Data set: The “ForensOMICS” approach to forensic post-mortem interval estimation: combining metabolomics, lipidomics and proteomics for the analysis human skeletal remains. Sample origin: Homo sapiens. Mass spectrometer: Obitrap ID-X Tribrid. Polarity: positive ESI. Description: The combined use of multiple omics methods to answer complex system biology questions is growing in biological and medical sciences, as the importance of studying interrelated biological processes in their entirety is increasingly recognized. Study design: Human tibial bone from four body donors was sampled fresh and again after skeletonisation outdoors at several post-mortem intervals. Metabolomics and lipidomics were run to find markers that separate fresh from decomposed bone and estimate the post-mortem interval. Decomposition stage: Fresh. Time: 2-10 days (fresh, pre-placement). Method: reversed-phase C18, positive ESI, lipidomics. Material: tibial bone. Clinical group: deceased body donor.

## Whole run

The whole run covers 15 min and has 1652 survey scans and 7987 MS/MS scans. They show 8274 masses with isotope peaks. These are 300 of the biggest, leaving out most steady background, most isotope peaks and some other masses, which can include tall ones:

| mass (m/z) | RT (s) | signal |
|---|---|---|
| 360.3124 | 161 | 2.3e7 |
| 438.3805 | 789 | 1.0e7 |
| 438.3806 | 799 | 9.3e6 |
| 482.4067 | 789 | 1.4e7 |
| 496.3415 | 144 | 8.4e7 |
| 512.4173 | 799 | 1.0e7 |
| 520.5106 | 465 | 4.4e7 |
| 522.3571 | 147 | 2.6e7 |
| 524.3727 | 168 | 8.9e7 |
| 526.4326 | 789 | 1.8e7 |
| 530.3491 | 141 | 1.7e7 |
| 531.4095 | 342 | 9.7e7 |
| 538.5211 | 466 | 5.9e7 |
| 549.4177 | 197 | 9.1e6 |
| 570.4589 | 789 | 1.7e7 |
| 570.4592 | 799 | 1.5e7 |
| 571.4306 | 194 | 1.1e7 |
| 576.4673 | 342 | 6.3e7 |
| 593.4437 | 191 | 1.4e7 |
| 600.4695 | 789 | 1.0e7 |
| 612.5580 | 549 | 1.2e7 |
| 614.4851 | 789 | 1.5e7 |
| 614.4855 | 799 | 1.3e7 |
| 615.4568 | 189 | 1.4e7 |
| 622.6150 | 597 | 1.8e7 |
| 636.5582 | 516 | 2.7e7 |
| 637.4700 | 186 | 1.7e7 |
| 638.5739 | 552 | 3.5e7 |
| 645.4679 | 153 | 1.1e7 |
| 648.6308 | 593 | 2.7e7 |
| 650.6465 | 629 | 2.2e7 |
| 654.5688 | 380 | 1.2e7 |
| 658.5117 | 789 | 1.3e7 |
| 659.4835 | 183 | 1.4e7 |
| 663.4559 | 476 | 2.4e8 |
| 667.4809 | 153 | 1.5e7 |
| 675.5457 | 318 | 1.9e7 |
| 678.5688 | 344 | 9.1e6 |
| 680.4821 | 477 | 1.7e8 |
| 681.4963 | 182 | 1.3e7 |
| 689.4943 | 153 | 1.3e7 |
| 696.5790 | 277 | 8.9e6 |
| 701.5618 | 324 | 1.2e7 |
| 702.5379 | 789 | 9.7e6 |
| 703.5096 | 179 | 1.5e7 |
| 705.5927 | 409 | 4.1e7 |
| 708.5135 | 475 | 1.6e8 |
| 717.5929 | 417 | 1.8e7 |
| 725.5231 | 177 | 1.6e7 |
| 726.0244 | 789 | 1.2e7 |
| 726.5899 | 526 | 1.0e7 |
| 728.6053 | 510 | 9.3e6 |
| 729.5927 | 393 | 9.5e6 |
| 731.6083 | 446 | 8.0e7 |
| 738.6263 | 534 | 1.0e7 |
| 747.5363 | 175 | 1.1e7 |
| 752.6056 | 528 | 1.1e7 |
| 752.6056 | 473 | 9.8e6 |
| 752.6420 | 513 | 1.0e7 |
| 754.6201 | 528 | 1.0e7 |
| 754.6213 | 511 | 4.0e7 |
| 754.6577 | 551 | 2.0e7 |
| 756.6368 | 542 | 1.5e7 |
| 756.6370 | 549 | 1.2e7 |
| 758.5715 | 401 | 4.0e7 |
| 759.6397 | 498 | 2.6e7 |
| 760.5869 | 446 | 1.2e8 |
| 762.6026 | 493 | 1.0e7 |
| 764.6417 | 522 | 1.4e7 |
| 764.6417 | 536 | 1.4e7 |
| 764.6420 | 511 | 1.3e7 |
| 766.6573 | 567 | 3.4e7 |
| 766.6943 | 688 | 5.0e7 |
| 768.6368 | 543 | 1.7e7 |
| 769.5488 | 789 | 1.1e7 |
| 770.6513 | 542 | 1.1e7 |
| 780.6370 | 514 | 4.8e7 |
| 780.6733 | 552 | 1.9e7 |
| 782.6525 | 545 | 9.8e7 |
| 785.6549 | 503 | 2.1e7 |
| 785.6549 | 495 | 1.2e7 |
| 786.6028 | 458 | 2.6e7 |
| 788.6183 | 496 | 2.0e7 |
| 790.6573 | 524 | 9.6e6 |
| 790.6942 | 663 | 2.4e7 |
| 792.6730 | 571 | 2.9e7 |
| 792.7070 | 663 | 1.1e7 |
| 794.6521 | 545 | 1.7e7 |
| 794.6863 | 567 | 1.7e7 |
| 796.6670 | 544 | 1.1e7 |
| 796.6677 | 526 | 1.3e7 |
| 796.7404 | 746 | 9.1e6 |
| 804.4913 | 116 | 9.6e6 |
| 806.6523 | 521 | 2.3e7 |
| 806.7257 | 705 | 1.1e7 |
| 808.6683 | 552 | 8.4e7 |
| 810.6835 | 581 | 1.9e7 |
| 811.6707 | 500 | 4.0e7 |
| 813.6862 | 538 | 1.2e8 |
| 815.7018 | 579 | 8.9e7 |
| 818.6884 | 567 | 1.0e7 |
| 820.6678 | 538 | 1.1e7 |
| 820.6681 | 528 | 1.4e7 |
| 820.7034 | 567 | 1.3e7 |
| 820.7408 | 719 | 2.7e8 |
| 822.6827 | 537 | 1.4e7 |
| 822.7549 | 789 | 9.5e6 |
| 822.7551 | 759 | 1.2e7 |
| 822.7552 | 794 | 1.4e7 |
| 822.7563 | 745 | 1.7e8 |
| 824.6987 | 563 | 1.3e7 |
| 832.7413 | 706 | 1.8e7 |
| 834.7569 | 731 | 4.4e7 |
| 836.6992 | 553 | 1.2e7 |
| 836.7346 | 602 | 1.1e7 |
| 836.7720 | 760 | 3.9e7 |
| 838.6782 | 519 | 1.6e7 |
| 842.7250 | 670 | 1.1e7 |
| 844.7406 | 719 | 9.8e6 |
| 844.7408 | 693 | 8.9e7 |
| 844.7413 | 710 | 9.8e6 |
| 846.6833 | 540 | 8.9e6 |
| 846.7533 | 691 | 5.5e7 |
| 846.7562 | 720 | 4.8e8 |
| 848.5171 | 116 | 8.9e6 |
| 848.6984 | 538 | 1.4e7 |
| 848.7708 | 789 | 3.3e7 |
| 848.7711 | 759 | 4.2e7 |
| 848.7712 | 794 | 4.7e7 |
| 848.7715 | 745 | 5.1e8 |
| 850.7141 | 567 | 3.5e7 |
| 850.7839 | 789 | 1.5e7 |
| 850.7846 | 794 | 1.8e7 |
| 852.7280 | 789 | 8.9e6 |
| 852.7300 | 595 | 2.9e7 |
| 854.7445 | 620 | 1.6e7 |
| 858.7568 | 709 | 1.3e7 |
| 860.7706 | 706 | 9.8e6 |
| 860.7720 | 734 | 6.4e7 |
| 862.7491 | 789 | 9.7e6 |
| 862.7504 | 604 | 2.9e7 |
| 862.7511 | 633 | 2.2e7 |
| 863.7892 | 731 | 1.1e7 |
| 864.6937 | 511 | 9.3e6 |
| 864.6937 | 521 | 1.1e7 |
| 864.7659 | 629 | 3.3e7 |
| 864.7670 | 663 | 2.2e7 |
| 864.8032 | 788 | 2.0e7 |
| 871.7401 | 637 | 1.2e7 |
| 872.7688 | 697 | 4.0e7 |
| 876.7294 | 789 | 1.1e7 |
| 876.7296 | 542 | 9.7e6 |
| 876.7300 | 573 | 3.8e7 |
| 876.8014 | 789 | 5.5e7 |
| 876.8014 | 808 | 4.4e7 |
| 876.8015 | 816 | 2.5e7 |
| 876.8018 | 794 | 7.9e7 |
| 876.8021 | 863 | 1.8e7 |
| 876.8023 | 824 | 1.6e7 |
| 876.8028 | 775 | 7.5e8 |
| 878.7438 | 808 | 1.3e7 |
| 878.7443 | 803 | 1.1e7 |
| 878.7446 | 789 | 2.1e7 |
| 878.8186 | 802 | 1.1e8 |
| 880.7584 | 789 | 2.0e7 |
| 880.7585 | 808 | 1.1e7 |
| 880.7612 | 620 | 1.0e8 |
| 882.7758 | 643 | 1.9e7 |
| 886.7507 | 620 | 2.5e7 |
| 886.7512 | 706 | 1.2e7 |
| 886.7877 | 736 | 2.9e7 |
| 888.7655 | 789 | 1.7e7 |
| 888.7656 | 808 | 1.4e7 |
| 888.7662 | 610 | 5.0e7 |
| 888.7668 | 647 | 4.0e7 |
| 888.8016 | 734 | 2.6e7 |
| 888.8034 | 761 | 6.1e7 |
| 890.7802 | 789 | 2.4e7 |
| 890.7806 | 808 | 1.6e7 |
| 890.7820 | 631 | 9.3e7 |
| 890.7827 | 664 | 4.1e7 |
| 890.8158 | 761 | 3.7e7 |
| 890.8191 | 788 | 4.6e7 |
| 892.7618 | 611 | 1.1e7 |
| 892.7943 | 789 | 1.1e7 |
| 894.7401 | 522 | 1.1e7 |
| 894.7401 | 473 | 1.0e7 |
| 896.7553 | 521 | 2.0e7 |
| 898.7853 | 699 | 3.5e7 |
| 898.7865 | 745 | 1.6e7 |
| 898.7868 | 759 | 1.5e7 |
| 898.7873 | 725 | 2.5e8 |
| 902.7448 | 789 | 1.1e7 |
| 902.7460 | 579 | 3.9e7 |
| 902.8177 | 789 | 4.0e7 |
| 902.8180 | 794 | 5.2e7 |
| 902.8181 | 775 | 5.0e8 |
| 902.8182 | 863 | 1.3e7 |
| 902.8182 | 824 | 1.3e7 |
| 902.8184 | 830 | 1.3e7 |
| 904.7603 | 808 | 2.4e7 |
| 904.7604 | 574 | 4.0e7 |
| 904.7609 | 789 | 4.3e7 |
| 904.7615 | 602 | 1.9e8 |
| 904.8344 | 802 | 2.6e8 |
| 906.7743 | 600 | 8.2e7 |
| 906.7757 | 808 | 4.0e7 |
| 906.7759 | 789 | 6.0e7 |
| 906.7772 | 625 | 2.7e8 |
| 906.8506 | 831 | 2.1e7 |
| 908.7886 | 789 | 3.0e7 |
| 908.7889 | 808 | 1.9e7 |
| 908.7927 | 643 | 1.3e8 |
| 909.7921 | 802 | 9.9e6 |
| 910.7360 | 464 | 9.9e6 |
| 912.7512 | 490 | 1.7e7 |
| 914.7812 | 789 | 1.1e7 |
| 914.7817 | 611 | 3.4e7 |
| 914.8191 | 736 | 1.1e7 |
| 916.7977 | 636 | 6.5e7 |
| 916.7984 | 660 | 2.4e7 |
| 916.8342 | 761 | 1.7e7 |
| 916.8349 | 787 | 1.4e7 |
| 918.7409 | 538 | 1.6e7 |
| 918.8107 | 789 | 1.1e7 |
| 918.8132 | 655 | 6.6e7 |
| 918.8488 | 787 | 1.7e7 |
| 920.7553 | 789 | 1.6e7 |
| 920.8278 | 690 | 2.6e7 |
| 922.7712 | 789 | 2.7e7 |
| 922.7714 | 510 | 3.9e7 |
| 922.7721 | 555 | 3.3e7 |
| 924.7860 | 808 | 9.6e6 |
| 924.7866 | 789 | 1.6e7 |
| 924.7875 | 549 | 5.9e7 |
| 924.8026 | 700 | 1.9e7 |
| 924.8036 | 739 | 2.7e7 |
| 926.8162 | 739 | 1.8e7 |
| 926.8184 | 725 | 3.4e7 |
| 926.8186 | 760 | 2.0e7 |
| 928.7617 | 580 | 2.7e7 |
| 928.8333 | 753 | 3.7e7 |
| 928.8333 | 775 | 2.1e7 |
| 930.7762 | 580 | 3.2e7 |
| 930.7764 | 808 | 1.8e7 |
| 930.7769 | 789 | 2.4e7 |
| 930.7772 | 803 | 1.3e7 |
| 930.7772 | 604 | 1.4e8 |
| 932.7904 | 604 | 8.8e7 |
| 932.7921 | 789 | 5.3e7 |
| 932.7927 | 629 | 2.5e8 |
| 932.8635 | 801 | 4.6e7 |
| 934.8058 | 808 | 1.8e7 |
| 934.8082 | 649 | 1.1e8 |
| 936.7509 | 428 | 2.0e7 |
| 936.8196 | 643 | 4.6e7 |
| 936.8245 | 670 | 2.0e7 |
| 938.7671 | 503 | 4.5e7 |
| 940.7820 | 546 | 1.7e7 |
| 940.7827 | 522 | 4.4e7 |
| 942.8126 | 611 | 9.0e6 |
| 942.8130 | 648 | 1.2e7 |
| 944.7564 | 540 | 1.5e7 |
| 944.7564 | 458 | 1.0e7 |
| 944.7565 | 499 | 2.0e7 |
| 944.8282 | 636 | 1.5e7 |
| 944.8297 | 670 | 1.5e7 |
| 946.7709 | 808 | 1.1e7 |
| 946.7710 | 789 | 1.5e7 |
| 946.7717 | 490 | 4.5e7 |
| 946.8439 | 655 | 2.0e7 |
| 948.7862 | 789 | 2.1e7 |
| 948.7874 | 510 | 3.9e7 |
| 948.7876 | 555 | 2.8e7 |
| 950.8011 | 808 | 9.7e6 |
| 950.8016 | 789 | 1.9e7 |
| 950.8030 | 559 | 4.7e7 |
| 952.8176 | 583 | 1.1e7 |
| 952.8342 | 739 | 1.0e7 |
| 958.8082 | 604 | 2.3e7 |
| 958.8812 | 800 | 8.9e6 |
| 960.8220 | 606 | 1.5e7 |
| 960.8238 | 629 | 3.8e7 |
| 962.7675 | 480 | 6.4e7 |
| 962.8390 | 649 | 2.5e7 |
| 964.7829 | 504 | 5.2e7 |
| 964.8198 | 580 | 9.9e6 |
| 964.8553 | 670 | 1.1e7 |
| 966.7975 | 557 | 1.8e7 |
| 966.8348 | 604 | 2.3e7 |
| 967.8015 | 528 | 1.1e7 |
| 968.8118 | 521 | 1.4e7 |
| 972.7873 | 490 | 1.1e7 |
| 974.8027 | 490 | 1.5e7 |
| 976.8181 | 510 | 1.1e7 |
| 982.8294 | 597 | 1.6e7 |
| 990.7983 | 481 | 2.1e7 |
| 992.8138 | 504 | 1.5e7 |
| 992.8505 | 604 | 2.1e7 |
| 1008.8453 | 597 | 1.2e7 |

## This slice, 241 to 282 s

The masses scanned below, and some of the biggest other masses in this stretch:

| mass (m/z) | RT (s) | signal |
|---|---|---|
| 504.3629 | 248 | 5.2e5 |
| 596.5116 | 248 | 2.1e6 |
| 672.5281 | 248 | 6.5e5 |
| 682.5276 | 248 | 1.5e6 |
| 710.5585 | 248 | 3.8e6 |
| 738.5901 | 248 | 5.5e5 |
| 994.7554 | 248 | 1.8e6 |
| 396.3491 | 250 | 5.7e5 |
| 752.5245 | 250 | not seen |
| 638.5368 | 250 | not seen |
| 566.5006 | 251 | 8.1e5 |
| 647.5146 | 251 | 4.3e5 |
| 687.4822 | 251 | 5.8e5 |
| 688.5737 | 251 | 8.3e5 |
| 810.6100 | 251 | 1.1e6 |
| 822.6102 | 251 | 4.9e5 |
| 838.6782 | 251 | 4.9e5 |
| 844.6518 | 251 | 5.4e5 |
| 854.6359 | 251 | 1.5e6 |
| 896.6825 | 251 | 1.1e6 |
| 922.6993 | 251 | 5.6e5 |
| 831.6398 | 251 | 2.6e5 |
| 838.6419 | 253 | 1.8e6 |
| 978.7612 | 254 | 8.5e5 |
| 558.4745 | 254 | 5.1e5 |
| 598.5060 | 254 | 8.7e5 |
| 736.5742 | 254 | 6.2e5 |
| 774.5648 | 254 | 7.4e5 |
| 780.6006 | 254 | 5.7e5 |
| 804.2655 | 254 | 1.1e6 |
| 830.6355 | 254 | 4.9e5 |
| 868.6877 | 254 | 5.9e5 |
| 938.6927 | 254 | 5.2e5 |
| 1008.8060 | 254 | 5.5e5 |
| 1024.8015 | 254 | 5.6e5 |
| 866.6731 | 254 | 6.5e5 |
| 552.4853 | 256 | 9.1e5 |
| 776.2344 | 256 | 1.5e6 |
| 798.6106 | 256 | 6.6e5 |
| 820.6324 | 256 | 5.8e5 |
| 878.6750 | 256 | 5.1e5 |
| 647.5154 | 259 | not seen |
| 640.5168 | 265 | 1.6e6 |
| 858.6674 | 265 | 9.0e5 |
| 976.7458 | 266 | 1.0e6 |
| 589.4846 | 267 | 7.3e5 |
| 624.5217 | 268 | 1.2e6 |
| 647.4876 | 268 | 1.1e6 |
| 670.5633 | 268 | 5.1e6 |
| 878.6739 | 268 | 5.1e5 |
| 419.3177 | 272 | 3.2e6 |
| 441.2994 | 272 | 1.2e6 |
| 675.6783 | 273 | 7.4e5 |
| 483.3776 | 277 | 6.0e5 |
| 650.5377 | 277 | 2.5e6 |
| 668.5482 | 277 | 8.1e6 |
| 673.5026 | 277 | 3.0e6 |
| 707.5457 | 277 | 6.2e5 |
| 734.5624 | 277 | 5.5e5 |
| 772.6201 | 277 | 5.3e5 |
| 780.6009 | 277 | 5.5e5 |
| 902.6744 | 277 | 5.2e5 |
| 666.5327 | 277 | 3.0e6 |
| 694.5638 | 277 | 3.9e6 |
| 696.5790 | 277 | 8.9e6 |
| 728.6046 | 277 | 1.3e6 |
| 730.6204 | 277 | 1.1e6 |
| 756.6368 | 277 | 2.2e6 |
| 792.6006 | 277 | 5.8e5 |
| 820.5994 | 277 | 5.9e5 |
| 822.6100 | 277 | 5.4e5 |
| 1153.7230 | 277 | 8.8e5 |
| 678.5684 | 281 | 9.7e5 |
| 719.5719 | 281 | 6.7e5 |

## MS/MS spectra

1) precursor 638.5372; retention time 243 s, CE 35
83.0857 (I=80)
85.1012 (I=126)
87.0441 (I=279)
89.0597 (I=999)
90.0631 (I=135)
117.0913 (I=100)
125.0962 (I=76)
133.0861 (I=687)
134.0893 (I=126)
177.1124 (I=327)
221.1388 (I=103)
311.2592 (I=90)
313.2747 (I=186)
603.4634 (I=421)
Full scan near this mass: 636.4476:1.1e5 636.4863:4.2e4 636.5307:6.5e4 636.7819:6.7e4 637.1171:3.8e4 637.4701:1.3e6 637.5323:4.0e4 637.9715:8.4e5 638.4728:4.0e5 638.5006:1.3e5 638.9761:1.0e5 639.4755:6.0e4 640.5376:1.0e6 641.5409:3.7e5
Ion formula probably C38H72NO6+. Confidence 0.50.
Annotated peaks: 313.2747 = C19H37O3+; 311.2592 = C19H35O3+; 125.0962 = C8H13O+; 117.0913 = C6H13O2+; 87.0441 = C4H7O2+; 85.1012 = C6H13+; 83.0857 = C6H11+

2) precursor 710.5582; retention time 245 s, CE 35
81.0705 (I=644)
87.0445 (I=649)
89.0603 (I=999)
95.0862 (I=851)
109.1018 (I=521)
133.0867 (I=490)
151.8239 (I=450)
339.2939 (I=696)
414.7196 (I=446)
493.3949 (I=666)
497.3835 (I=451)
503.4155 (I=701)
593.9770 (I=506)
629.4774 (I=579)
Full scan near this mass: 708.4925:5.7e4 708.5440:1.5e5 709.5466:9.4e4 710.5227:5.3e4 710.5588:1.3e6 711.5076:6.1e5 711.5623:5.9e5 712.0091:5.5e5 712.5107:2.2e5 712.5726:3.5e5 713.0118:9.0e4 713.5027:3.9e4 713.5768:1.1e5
Ion formula probably C41H76NO8+. This scan alone may not settle the call. Confidence 0.74.
Annotated peaks: 629.4774 = C39H65O6+; 497.3835 = C29H53O6+; 109.1018 = C8H13+; 95.0862 = C7H11+; 87.0445 = C4H7O2+; 81.0705 = C6H9+

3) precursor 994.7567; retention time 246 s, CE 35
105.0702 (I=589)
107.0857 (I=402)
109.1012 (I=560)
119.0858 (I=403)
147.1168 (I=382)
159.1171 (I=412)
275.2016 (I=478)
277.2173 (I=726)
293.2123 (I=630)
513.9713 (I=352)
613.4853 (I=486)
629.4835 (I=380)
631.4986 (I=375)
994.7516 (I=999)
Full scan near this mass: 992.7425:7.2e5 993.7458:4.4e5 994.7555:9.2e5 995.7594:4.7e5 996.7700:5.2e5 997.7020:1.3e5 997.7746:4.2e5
Ion formula probably C57H104NO12+. Confidence 0.56.
Annotated peaks: 994.7516 = precursor; 613.4853 = C39H65O5+; 293.2123 = C18H29O3+; 277.2173 = C18H29O2+; 275.2016 = C18H27O2+; 159.1171 = C12H15+; 147.1168 = C11H15+; 119.0858 = C9H11+; 109.1012 = C8H13+; 107.0857 = C8H11+; 105.0702 = C8H9+

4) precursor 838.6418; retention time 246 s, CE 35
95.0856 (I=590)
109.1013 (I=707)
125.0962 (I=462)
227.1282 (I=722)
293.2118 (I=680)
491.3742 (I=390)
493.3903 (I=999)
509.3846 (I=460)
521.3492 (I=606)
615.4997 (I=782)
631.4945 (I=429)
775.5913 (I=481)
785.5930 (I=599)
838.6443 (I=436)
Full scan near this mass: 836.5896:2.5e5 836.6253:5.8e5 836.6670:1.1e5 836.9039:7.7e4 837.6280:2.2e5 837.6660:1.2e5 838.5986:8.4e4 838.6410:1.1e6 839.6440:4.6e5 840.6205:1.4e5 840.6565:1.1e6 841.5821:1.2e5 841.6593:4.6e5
Low-mass fragments fit 125.0962 C8H13O+, 109.1013 C8H13+, 95.0856 C7H11+.

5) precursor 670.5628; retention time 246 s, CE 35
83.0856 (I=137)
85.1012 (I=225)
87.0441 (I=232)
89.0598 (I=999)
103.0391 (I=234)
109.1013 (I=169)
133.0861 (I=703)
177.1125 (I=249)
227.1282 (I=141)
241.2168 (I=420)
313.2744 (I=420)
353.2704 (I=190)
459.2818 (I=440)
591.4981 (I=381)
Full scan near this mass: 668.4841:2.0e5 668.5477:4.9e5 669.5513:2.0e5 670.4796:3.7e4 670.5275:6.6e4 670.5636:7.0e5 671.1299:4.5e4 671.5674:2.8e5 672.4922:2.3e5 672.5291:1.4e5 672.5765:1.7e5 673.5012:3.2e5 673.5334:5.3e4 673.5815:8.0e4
Ion C39H76NO7+, likely [M+NH4]+ of C39H72O7; structure open. This scan alone may not settle the call. Confidence 0.90.
Annotated peaks: 591.4981 = C37H67O5+; 353.2704 = C21H37O4+; 313.2744 = C19H37O3+; 241.2168 = C15H29O2+; 227.1282 = C12H19O4+; 109.1013 = C8H13+; 103.0391 = C4H7O3+; 87.0441 = C4H7O2+; 85.1012 = C6H13+; 83.0856 = C6H11+

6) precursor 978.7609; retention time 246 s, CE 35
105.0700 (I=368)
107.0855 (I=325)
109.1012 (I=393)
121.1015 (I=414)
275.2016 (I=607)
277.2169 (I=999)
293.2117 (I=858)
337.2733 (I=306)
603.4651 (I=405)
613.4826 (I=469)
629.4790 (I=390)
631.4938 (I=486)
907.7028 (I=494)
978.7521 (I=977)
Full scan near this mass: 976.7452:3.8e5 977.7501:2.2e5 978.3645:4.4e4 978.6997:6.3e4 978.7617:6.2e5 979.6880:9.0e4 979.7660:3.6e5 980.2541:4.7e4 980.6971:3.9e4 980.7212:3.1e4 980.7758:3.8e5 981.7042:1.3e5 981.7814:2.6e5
Low-mass fragments fit 109.1012 C8H13+, 107.0855 C8H11+, 105.0700 C8H9+.

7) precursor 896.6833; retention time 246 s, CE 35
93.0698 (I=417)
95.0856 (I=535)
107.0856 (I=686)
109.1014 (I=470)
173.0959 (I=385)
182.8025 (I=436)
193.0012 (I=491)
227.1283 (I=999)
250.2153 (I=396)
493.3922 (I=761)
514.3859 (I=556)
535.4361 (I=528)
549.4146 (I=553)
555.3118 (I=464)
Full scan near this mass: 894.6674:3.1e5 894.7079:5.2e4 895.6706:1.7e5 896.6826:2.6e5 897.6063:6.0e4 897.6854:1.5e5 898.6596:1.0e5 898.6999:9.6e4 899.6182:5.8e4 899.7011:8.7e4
Low-mass fragments fit 109.1014 C8H13+, 107.0856 C8H11+, 95.0856 C7H11+, 93.0698 C7H9+.

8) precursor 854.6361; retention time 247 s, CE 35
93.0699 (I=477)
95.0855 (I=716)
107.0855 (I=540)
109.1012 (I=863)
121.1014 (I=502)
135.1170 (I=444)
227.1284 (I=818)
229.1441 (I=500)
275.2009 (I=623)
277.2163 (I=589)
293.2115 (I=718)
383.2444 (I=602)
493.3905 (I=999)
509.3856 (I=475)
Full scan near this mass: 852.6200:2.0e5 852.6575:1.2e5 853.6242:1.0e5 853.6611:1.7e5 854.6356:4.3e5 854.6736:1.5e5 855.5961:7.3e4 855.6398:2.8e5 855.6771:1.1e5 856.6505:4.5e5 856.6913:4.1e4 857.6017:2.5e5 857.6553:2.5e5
Low-mass fragments fit 109.1012 C8H13+, 107.0855 C8H11+, 95.0855 C7H11+, 93.0699 C7H9+.

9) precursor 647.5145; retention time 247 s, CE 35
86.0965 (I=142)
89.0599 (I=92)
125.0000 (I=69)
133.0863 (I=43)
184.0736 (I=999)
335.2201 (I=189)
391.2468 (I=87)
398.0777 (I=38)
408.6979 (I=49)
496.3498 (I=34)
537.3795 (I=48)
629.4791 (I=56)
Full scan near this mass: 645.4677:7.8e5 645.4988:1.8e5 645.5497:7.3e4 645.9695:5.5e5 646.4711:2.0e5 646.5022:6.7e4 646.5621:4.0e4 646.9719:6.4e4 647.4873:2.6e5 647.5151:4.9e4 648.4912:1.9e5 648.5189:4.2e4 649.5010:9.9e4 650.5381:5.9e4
Low-mass fragments fit 89.0599 C4H9O2+, 86.0965 C5H12N+. The spectrum may be mixed.

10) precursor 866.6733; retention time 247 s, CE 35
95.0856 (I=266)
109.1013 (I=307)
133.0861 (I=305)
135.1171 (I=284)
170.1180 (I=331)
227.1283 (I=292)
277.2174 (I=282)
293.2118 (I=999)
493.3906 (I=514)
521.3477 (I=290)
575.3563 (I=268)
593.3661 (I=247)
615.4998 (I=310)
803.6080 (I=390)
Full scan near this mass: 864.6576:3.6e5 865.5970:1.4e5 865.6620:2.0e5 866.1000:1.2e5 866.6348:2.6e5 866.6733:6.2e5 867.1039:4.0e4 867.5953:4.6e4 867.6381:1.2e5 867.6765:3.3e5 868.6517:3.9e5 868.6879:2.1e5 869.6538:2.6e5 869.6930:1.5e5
Low-mass fragments fit 170.1180 C9H16NO2+, 133.0861 C6H13O3+, 109.1013 C8H13+, 95.0856 C7H11+.

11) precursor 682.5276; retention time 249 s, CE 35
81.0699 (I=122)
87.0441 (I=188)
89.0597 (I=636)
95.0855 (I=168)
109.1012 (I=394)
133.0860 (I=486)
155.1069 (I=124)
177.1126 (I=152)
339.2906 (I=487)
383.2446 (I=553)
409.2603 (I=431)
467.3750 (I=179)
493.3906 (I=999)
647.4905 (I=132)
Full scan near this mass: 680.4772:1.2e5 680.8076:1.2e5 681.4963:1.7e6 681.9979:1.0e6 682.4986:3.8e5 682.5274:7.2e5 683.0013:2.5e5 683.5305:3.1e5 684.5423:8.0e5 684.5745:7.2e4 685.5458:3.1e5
Ion formula probably C39H72NO8+. This scan alone may not settle the call. Confidence 0.74. The spectrum may be mixed.
Annotated peaks: 647.4905 = C39H67O7+ (H2O + NH3 lost); 493.3906 = C30H53O5+; 467.3750 = C28H51O5+; 409.2603 = C23H37O6+; 383.2446 = C21H35O6+; 339.2906 = C21H39O3+; 155.1069 = C9H15O2+; 109.1012 = C8H13+; 95.0855 = C7H11+; 87.0441 = C4H7O2+; 81.0699 = C6H9+

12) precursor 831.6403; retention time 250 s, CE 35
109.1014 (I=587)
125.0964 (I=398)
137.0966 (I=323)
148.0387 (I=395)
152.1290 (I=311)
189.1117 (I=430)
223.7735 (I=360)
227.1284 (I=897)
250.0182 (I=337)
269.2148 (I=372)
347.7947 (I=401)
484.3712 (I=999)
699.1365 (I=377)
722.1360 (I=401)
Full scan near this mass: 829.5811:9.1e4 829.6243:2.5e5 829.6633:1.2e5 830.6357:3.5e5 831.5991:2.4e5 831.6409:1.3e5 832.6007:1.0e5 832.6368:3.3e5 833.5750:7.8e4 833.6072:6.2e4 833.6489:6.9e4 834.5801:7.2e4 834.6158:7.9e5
Low-mass fragments fit 137.0966 C9H13O+, 125.0964 C8H13O+, 109.1014 C8H13+. The spectrum may be mixed.

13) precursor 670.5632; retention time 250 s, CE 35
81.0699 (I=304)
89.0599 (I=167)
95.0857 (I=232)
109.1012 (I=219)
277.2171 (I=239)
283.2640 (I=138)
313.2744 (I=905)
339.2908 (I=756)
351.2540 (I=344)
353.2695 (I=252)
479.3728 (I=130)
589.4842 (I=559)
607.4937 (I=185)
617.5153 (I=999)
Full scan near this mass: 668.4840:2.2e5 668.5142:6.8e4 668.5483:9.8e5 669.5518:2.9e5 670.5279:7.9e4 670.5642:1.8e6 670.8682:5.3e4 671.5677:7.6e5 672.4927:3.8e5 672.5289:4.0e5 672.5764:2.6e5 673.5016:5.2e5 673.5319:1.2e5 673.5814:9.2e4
Ion C39H76NO7+, likely [M+NH4]+ of C39H72O7; structure open. Confidence 0.95.
Annotated peaks: 617.5153 = C39H69O5+ (2 H2O + NH3 lost); 607.4937 = C37H67O6+; 589.4842 = C37H65O5+; 353.2695 = C21H37O4+; 351.2540 = C21H35O4+; 339.2908 = C21H39O3+; 313.2744 = C19H37O3+; 283.2640 = C18H35O2+; 277.2171 = C18H29O2+; 109.1012 = C8H13+; 95.0857 = C7H11+; 81.0699 = C6H9+

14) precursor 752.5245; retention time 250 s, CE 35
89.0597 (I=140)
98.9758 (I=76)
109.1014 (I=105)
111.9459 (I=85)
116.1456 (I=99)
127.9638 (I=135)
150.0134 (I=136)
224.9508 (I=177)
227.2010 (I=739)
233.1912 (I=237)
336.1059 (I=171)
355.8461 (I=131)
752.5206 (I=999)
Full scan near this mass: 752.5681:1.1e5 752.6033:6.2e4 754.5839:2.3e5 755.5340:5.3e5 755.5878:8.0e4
Low-mass fragments fit 109.1014 C8H13+, 89.0597 C4H9O2+.

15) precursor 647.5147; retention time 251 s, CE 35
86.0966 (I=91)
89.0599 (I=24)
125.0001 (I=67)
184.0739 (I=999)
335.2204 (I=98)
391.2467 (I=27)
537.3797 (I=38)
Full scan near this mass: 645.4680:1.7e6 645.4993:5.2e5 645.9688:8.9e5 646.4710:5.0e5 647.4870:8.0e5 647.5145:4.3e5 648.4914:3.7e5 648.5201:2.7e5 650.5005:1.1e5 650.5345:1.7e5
Ion C35H72N2O6P+, likely [M+H]+ of C35H71N2O6P; structure open. Confidence 0.97.
Annotated peaks: 184.0739 = C5H15NO4P+; 125.0001 = C2H6O4P+; 86.0966 = C5H12N+

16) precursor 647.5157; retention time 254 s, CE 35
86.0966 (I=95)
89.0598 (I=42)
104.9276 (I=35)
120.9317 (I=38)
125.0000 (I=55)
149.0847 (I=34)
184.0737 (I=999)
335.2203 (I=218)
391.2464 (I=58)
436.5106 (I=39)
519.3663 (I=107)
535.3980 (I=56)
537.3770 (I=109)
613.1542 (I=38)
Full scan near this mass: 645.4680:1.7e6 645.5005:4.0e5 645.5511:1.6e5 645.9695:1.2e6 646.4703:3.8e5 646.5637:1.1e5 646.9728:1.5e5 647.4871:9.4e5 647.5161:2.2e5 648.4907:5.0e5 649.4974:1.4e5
Ion C35H72N2O6P+, likely [M+H]+ of C35H71N2O6P; structure open. Confidence 0.94.
Annotated peaks: 184.0737 = C5H15NO4P+; 125.0000 = C2H6O4P+; 86.0966 = C5H12N+

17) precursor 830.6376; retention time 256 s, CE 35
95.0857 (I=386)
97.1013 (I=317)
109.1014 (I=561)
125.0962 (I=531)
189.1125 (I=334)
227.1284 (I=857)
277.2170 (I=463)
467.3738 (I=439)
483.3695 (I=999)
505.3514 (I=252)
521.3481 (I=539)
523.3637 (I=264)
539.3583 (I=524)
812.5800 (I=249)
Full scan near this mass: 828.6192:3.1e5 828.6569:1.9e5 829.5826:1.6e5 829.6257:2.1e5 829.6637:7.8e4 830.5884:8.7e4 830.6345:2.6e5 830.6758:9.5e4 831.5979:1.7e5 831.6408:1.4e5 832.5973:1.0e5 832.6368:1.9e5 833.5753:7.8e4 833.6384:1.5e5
Low-mass fragments fit 125.0962 C8H13O+, 109.1014 C8H13+, 97.1013 C7H13+, 95.0857 C7H11+.

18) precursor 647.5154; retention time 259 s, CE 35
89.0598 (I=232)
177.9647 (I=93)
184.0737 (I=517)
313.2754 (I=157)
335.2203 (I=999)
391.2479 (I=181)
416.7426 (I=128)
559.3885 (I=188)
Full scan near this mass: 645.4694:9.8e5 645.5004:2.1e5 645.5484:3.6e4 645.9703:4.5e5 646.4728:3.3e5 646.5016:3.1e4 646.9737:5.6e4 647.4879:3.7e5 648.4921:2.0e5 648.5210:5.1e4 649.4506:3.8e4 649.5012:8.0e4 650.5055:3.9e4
sphingomyelin; SM 30:1;O2; C35H71N2O6P; [M+H]+.
Annotated peaks: 313.2754 = C19H37O3+; 184.0737 = C5H15NO4P+

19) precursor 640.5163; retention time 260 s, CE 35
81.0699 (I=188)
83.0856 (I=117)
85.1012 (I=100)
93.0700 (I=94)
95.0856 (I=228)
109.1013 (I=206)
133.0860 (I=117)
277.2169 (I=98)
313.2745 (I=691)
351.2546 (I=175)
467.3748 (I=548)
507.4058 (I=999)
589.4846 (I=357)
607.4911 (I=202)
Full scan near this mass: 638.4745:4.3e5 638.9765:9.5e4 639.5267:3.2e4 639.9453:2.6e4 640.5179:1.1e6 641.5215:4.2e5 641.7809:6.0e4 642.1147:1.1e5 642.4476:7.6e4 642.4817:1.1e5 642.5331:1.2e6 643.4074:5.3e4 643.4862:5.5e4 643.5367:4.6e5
Ion formula probably C37H70NO7+. Confidence 0.71.
Annotated peaks: 507.4058 = C31H55O5+; 467.3748 = C28H51O5+; 351.2546 = C21H35O4+; 313.2745 = C19H37O3+; 277.2169 = C18H29O2+; 109.1013 = C8H13+; 95.0856 = C7H11+; 93.0700 = C7H9+; 85.1012 = C6H13+; 83.0856 = C6H11+; 81.0699 = C6H9+

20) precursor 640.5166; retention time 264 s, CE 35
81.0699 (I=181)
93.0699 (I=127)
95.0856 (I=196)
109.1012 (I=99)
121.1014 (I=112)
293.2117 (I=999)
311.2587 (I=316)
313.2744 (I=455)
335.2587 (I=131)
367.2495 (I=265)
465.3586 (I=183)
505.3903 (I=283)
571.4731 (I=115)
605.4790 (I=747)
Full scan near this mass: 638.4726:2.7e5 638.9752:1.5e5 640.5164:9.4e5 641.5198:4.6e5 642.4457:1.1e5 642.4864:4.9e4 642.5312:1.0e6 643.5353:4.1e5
Ion formula probably C37H70NO7+. Confidence 0.88.
Annotated peaks: 605.4790 = C37H65O6+ (H2O + NH3 lost); 465.3586 = C28H49O5+; 367.2495 = C21H35O5+; 335.2587 = C21H35O3+; 313.2744 = C19H37O3+; 311.2587 = C19H35O3+; 293.2117 = C18H29O3+; 109.1012 = C8H13+; 95.0856 = C7H11+; 93.0699 = C7H9+; 81.0699 = C6H9+

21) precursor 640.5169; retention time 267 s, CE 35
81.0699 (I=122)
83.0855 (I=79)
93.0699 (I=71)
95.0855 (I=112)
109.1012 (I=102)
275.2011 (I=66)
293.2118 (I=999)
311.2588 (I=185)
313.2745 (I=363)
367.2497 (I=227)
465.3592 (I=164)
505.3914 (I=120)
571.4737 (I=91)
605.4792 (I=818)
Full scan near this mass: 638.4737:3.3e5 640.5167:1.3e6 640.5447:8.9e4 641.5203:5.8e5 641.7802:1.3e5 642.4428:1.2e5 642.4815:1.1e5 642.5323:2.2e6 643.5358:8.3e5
Ion formula probably C37H70NO7+. Confidence 0.88.
Annotated peaks: 605.4792 = C37H65O6+ (H2O + NH3 lost); 465.3592 = C28H49O5+; 367.2497 = C21H35O5+; 313.2745 = C19H37O3+; 311.2588 = C19H35O3+; 293.2118 = C18H29O3+; 275.2011 = C18H27O2+; 109.1012 = C8H13+; 95.0855 = C7H11+; 93.0699 = C7H9+; 83.0855 = C6H11+; 81.0699 = C6H9+

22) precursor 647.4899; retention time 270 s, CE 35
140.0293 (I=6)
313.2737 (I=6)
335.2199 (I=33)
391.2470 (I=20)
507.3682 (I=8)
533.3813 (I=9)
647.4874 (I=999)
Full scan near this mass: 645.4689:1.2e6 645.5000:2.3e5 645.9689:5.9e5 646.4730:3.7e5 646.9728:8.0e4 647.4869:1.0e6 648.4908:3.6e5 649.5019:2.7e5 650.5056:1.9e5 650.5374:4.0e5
Ion C37H68NaO7+, likely [M+Na]+ of C37H68O7; structure open. Confidence 0.79.
Annotated peaks: 647.4874 = precursor; 533.3813 = C30H54NaO6+; 391.2470 = C21H36NaO5+; 335.2199 = C18H32NaO4+; 313.2737 = C19H37O3+

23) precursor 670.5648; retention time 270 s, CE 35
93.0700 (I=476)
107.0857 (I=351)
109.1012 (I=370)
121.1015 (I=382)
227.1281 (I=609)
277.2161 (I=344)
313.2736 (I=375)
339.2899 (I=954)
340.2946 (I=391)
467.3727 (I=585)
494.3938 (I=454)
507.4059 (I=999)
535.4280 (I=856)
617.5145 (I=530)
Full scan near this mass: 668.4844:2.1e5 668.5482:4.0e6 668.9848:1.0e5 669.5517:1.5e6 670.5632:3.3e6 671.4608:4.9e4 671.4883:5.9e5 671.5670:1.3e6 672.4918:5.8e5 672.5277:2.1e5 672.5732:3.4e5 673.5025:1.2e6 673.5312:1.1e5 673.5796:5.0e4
Ion formula probably C39H76NO7+. Confidence 0.88.
Annotated peaks: 617.5145 = C39H69O5+ (2 H2O + NH3 lost); 467.3727 = C28H51O5+; 339.2899 = C21H39O3+; 313.2736 = C19H37O3+; 277.2161 = C18H29O2+; 227.1281 = C12H19O4+; 109.1012 = C8H13+; 107.0857 = C8H11+; 93.0700 = C7H9+

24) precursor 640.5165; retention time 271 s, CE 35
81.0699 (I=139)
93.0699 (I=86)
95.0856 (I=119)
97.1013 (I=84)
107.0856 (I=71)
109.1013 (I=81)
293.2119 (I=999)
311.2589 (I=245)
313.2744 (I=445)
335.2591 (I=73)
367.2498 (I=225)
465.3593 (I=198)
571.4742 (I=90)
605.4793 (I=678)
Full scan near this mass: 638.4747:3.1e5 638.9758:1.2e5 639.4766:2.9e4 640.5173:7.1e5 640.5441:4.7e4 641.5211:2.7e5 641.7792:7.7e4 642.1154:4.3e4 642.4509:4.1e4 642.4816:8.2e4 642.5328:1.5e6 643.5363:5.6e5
Ion formula probably C37H70NO7+. Confidence 0.88.
Annotated peaks: 605.4793 = C37H65O6+ (H2O + NH3 lost); 465.3593 = C28H49O5+; 367.2498 = C21H35O5+; 335.2591 = C21H35O3+; 313.2744 = C19H37O3+; 311.2589 = C19H35O3+; 293.2119 = C18H29O3+; 109.1013 = C8H13+; 107.0856 = C8H11+; 97.1013 = C7H13+; 95.0856 = C7H11+; 93.0699 = C7H9+; 81.0699 = C6H9+

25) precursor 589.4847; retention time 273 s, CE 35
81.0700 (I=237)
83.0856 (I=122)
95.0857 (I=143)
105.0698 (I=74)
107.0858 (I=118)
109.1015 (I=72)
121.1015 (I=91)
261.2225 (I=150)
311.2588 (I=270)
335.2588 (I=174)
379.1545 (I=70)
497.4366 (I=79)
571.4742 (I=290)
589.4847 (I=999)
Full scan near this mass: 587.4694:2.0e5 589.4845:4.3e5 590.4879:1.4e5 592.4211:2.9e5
Composition C37H65O5+; not identified further. Confidence 1.00.
Annotated peaks: 589.4847 = precursor; 571.4742 = C37H63O4+ (H2O lost); 497.4366 = C34H57O2+ (C3H8O3 lost); 335.2588 = C21H35O3+; 311.2588 = C19H35O3+; 261.2225 = C18H29O+; 109.1015 = C8H13+; 107.0858 = C8H11+; 105.0698 = C8H9+; 95.0857 = C7H11+; 83.0856 = C6H11+; 81.0700 = C6H9+

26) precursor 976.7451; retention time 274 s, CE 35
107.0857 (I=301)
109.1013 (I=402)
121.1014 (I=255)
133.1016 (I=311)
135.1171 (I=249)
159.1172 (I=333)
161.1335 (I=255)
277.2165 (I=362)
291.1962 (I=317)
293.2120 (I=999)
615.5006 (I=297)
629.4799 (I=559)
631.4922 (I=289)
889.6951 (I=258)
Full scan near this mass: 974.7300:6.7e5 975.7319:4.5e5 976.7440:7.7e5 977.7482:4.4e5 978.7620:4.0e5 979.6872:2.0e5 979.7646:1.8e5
Low-mass fragments fit 159.1172 C12H15+, 133.1016 C10H13+, 109.1013 C8H13+, 107.0857 C8H11+.

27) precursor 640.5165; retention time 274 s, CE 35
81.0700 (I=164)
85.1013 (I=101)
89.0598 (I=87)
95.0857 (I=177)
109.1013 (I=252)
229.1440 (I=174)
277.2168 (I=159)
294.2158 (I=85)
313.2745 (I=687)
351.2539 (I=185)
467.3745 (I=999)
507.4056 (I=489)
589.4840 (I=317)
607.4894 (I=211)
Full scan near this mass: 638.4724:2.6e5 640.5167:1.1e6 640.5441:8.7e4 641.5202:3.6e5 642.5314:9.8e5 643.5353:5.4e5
Ion formula probably C37H70NO7+. Confidence 0.71.
Annotated peaks: 507.4056 = C31H55O5+; 467.3745 = C28H51O5+; 351.2539 = C21H35O4+; 313.2745 = C19H37O3+; 277.2168 = C18H29O2+; 229.1440 = C12H21O4+; 109.1013 = C8H13+; 95.0857 = C7H11+; 85.1013 = C6H13+; 81.0700 = C6H9+

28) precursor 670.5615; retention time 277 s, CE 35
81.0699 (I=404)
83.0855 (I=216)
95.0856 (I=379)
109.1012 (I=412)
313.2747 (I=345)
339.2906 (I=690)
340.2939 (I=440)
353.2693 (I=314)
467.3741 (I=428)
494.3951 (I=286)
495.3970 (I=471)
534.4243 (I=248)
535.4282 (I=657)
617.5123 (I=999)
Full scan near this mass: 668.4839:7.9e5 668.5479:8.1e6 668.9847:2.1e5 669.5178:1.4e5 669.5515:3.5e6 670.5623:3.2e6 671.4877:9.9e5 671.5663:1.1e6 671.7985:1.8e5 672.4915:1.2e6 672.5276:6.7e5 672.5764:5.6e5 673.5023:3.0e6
Ion formula probably C39H76NO7+.
Annotated peaks: 617.5123 = C39H69O5+ (2 H2O + NH3 lost); 494.3951 = C30H54O5+•; 467.3741 = C28H51O5+; 353.2693 = C21H37O4+; 339.2906 = C21H39O3+; 313.2747 = C19H37O3+; 109.1012 = C8H13+; 95.0856 = C7H11+; 83.0855 = C6H11+; 81.0699 = C6H9+

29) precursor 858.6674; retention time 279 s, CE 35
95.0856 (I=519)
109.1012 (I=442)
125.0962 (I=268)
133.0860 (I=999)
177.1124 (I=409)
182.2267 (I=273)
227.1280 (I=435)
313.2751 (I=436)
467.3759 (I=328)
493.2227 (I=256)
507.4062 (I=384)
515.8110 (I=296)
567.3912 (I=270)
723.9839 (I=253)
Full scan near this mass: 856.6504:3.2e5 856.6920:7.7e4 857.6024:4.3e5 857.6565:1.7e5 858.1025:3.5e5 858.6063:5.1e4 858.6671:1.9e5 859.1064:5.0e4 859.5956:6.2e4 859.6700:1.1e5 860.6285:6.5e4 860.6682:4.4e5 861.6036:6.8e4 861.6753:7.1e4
Low-mass fragments fit 133.0860 C6H13O3+, 125.0962 C8H13O+, 109.1012 C8H13+, 95.0856 C7H11+. The spectrum may be mixed.

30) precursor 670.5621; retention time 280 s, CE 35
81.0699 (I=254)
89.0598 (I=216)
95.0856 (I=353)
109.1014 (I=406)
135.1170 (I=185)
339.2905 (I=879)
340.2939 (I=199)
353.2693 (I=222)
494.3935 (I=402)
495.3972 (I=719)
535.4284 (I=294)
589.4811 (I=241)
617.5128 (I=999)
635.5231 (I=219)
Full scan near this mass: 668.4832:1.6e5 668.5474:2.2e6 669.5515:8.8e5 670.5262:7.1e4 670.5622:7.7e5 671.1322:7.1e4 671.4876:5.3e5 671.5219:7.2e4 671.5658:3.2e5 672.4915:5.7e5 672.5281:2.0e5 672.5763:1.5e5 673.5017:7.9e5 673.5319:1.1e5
Ion formula probably C39H76NO7+.
Annotated peaks: 635.5231 = C39H71O6+ (H2O + NH3 lost); 617.5128 = C39H69O5+ (2 H2O + NH3 lost); 589.4811 = C37H65O5+; 353.2693 = C21H37O4+; 339.2905 = C21H39O3+; 109.1014 = C8H13+; 95.0856 = C7H11+; 81.0699 = C6H9+

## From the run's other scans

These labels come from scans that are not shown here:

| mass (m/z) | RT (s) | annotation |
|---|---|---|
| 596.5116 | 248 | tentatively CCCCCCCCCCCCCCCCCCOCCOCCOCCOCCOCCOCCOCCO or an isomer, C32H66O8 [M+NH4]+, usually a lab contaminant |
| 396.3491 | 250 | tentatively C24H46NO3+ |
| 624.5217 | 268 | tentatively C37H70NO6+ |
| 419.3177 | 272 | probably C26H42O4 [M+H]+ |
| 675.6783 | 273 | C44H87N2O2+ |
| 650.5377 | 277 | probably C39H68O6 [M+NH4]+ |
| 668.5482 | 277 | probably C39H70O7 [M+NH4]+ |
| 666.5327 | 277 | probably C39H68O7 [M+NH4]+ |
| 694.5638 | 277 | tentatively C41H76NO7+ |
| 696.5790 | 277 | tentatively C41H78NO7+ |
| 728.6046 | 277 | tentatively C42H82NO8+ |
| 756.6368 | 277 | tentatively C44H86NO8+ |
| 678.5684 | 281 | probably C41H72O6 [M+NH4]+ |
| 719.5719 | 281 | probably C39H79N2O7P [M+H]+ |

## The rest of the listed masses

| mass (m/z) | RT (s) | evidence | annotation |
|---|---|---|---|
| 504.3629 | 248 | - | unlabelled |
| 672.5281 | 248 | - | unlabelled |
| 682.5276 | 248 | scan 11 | tentatively C39H72NO8+ (the spectrum may be mixed) |
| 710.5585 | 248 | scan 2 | tentatively C41H76NO8+ |
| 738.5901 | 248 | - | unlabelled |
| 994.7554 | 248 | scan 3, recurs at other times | tentatively C57H104NO12+ (perhaps background, or a peak's tail) |
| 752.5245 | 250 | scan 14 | unlabelled |
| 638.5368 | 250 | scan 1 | tentatively C38H72NO6+ (not in the survey scan, so doubtful) |
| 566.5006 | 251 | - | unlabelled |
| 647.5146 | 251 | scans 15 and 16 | probably C35H71N2O6P [M+H]+ |
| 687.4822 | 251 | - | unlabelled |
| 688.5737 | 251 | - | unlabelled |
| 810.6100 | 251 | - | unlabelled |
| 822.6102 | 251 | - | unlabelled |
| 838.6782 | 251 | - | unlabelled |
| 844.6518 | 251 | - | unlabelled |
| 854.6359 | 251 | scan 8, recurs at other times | unlabelled (perhaps background, or a peak's tail) |
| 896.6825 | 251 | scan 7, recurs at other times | unlabelled (perhaps background, or a peak's tail) |
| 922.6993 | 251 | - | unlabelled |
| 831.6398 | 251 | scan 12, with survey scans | probably an isotope peak of 830.6355 |
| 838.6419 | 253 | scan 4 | unlabelled |
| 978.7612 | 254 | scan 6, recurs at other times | unlabelled (perhaps background, or a peak's tail) |
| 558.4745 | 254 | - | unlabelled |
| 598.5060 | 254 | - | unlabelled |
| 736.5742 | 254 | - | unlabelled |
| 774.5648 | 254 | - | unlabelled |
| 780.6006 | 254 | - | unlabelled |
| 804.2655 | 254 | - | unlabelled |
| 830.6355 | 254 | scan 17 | unlabelled |
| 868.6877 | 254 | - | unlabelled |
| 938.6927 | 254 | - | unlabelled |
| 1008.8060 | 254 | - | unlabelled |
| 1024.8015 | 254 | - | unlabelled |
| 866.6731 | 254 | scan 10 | unlabelled |
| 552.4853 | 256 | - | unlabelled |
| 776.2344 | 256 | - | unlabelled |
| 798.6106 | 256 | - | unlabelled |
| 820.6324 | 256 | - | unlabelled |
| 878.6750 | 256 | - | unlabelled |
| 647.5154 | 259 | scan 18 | SM 30:1;O2, C35H71N2O6P [M+H]+ (not in the survey scan, so doubtful) |
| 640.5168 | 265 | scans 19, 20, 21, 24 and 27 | tentatively C37H70NO7+ |
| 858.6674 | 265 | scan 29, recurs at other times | unlabelled (perhaps background, or a peak's tail) |
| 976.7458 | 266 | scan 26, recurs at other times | unlabelled (perhaps background, or a peak's tail) |
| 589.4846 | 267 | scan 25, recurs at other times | C37H65O5+ (perhaps background, or a peak's tail) |
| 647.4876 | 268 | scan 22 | probably C37H68O7 [M+Na]+ |
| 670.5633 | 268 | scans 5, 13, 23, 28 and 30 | probably C39H72O7 [M+NH4]+ |
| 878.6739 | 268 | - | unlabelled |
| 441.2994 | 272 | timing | probably [M+Na]+ of the molecule that gives 419.3177 (C26H42O4) |
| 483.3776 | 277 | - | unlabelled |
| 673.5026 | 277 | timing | probably [M+Na]+ of the molecule that gives 668.5482 (C39H70O7) |
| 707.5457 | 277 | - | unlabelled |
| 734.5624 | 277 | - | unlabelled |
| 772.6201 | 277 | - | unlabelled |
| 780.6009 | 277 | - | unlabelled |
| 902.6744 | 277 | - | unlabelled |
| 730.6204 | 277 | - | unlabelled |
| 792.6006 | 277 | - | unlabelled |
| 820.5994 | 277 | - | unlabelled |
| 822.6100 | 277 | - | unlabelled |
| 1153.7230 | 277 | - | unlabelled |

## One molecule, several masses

- At 272 s, 2 masses probably come from one molecule, C26H42O4: 419.3177 [M+H]+ and 441.2994 [M+Na]+.
- At 277 s, 2 masses probably come from one molecule, C39H70O7: 668.5482 [M+NH4]+ and 673.5026 [M+Na]+.